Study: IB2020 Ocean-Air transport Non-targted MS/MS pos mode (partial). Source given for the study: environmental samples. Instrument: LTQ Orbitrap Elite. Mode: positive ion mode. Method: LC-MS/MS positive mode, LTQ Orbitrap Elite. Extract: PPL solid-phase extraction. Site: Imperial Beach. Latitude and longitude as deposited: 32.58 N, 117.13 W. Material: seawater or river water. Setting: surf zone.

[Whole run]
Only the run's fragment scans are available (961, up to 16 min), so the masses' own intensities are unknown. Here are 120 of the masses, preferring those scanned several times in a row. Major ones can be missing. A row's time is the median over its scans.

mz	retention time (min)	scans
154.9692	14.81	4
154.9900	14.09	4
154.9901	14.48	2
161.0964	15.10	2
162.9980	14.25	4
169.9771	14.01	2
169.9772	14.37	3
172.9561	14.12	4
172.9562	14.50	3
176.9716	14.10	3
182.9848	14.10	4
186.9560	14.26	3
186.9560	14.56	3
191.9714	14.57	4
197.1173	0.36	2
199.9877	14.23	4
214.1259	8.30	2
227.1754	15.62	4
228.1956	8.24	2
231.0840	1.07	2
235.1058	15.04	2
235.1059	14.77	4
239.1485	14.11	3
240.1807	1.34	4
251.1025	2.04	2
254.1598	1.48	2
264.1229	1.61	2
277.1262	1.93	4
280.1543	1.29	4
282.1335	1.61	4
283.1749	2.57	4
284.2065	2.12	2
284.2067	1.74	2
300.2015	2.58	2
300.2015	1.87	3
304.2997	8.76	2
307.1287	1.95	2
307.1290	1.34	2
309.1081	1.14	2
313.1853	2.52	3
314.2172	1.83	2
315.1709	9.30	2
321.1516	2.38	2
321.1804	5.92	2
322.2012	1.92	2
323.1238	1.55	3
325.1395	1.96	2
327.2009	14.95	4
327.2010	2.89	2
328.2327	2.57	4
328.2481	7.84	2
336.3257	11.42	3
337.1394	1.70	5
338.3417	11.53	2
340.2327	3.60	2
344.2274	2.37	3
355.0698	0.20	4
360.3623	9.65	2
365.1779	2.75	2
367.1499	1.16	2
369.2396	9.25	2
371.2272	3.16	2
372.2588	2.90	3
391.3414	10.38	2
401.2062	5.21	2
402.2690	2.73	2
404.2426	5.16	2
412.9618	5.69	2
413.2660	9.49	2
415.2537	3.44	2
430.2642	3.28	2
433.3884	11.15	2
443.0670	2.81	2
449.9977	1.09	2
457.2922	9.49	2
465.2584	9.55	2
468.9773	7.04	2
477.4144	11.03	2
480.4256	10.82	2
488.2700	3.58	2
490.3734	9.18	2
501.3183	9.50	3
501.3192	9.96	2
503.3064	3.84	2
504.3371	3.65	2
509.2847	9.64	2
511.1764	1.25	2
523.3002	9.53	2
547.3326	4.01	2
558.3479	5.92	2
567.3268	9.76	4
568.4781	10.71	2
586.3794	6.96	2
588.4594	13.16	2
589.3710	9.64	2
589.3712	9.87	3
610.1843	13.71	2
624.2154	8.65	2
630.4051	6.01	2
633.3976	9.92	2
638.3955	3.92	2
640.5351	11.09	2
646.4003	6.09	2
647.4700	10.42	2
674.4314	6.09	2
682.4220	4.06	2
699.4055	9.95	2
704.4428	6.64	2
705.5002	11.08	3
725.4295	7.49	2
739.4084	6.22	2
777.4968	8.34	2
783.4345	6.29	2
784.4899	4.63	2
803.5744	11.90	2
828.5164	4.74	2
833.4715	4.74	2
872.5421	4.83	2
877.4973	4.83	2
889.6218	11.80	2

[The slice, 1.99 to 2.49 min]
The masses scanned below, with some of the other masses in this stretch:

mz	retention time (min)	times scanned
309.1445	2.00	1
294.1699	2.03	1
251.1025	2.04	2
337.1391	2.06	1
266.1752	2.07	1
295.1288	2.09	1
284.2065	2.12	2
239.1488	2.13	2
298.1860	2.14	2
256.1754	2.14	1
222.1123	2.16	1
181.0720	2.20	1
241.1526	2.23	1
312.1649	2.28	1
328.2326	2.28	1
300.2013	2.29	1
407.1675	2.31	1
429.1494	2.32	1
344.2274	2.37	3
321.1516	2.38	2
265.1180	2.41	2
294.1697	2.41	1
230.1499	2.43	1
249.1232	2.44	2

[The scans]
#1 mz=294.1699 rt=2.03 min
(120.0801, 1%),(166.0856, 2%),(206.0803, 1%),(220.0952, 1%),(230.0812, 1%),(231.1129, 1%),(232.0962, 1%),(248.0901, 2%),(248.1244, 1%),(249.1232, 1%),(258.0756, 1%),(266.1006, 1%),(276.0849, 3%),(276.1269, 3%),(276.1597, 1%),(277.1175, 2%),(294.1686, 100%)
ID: Likely metal adduct ion. This scan alone may not settle the call.

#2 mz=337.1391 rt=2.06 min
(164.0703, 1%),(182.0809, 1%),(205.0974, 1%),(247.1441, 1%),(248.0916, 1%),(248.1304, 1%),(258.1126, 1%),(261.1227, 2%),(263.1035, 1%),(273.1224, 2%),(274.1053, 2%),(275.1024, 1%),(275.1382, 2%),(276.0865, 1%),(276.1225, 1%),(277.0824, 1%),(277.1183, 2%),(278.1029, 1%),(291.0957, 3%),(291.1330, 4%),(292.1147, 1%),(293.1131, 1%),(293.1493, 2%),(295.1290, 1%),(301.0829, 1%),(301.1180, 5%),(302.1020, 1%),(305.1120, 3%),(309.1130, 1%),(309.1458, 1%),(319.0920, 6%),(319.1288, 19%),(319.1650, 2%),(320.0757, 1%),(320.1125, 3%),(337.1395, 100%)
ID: Tentative composition C16H21N2O6+.

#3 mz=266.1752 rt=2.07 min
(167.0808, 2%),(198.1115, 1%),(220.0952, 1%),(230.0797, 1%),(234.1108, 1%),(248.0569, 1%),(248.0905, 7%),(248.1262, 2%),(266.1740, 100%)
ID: Tentative composition C15H24NO3+. This scan alone may not settle the call.

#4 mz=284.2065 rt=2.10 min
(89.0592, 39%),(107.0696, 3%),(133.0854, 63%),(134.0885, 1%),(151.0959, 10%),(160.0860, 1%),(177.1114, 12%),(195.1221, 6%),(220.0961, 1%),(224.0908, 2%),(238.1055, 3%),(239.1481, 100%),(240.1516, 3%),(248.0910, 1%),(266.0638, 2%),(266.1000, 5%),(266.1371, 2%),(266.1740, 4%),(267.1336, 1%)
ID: [M+NH4]+ of C12H26O6; best candidate, uncertain: 3,6,9,12,15-Pentaoxaheptadecan-1-ol, CCOCCOCCOCCOCCOCCO. Likely class: Organooxygen compounds.
Possible structures for C12H26O6 [M+NH4]+ (probability): 0.54 3,6,9,12,15-Pentaoxaheptadecan-1-ol, CCOCCOCCOCCOCCOCCO; 0.46 not listed
Peaks: 239.1481 = C10H23O6+; 195.1221 = C8H19O5+; 151.0959 = C6H15O4+; 133.0854 = C6H13O3+; 89.0592 = C4H9O2+

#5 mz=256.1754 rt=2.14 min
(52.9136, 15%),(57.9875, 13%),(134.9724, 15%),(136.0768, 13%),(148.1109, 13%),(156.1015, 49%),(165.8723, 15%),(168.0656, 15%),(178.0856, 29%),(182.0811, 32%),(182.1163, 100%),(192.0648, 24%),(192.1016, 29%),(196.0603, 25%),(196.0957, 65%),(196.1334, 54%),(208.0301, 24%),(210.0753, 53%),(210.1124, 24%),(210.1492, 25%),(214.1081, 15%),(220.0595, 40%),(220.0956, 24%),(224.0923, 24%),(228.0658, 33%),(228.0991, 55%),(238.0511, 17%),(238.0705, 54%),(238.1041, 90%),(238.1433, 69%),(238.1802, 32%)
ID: Tentative composition C10H26NO6+. This ion alone may not settle the call.

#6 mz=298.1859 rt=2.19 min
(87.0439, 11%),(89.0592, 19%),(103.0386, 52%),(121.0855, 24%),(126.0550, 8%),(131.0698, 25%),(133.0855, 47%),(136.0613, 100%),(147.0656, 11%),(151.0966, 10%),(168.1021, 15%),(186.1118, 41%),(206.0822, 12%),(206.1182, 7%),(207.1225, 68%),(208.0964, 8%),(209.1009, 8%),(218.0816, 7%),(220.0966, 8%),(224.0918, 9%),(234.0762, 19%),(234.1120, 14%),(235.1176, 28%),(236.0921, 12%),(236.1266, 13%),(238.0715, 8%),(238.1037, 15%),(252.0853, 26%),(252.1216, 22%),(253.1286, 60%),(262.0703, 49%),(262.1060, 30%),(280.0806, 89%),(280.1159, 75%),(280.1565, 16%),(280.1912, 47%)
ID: The ion is C12H28NO7+. This scan alone may not settle the call.

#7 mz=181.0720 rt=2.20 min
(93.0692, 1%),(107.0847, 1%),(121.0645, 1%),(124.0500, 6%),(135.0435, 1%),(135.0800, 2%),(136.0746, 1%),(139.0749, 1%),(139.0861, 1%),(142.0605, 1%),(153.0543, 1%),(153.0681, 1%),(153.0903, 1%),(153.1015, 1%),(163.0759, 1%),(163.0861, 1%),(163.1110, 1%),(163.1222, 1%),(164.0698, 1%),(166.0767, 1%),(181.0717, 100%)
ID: C7H9N4O2+; most likely C7H8N4O2 as [M+H]+. No structure assigned.

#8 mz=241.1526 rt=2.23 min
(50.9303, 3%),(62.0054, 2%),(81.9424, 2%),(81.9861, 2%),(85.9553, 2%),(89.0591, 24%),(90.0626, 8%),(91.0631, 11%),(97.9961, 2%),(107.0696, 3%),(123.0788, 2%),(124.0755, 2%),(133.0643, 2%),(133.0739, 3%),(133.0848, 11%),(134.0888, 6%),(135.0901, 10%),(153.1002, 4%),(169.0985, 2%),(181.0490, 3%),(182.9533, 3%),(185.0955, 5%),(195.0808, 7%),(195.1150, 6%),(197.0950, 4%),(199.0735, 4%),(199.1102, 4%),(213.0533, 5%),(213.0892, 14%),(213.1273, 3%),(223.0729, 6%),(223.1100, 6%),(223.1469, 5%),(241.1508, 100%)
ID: Small ions: 124.0755 C7H10NO+, 107.0696 C4H11O3+, 89.0591 C4H9O2+. Often a marker: 89.0591 (polyethylene glycol unit); isomers are possible.

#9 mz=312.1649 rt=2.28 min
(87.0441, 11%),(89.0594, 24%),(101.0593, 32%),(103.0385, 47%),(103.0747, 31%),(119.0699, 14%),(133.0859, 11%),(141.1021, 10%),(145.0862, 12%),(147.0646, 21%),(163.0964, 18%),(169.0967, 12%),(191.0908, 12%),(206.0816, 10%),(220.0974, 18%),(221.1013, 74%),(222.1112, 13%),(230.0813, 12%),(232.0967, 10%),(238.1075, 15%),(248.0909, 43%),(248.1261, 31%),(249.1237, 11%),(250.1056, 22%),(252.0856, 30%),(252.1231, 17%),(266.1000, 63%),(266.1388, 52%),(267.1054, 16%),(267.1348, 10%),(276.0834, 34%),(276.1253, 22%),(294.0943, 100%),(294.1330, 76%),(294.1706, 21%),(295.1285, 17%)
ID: Tentative composition C12H26NO8+. This scan alone may not settle the call.

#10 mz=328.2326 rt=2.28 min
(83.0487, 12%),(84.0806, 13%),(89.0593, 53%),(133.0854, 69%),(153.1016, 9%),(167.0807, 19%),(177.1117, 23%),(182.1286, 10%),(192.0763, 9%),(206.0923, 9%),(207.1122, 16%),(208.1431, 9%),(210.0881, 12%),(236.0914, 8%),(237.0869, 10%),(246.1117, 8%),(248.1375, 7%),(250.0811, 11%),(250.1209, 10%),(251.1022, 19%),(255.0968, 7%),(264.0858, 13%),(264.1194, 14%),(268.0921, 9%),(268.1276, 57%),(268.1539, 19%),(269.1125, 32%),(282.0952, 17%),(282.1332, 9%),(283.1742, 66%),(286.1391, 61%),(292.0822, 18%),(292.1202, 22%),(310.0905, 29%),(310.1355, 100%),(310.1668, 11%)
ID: Tentative composition C14H34NO7+. This scan alone may not settle the call.

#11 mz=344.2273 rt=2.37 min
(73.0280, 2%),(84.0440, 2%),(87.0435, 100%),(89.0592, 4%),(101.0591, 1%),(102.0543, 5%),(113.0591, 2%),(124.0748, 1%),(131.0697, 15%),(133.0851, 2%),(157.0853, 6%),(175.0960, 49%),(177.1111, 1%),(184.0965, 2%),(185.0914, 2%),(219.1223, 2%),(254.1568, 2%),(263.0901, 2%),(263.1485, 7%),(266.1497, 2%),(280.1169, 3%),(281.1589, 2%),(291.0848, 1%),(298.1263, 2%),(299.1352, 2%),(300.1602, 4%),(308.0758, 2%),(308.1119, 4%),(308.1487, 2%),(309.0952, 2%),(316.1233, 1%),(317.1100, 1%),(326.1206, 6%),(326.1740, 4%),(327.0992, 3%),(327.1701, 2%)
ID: Tentative composition C14H34NO8+.
Peaks: 263.1485 = C12H23O6+; 175.0960 = C8H15O4+; 157.0853 = C8H13O3+; 131.0697 = C6H11O3+; 89.0592 = C4H9O2+; 87.0435 = C4H7O2+

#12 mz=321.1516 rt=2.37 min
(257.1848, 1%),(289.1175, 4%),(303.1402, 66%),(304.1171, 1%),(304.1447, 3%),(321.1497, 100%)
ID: Losses from the precursor: H2O to 303.1402. Formula candidates: C18H25O3S+, score 0.83. The first would be C18H24O3S as [M+H]+.

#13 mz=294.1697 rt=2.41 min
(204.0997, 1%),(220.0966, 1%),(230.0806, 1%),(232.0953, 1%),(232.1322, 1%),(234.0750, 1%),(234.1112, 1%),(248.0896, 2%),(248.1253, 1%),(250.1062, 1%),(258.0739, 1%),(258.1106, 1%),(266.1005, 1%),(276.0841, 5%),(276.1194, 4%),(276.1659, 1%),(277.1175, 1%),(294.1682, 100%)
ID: The ion is C16H24NO4+. This ion alone may not settle the call.

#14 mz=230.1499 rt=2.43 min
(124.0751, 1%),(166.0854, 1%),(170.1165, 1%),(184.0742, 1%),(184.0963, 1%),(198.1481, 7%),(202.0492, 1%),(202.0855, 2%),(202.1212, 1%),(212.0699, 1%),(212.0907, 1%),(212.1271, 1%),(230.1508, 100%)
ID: Small ions: 170.1165 C9H16NO2+, 124.0751 C7H10NO+.

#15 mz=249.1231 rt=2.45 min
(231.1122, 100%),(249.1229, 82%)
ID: C13H17N2O3+; most likely C13H16N2O3 as [M+H]+. No structure assigned. This scan alone may not settle the call.
Peaks: 249.1229 = C13H17N2O3+ precursor; 231.1122 = C13H15N2O2+

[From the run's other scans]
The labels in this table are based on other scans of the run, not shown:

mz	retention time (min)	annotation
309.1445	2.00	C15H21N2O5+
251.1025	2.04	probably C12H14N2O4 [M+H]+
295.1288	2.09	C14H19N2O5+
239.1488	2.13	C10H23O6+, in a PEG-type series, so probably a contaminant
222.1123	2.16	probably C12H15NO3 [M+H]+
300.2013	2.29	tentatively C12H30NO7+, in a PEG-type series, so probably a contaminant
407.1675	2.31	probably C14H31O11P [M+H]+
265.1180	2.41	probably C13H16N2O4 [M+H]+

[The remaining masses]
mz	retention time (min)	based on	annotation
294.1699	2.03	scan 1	probably a metal adduct ion
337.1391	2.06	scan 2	tentatively C16H21N2O6+
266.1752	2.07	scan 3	tentatively C15H24NO3+
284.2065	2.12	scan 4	tentatively 3,6,9,12,15-Pentaoxaheptadecan-1-ol, C12H26O6 [M+NH4]+, usually a lab contaminant
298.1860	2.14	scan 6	probably C12H28NO7+
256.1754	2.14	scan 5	tentatively C10H26NO6+, in a PEG-type series, so probably a contaminant
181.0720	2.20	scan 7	probably C7H8N4O2 [M+H]+
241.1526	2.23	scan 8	no label
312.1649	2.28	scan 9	tentatively C12H26NO8+
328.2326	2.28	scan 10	tentatively C14H34NO7+, in a PEG-type series, so probably a contaminant
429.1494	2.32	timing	probably [M+Na]+ of the molecule that gives 407.1675 (C14H31O11P)
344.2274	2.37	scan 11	tentatively C14H34NO8+, in a PEG-type series, so probably a contaminant
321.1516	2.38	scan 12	no label
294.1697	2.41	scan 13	probably C16H24NO4+
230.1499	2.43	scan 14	no label
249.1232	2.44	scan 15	probably C13H16N2O3 [M+H]+

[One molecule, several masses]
- At 2.31 min, 2 masses probably come from one molecule, C14H31O11P: 407.1675 [M+H]+ and 429.1494 [M+Na]+.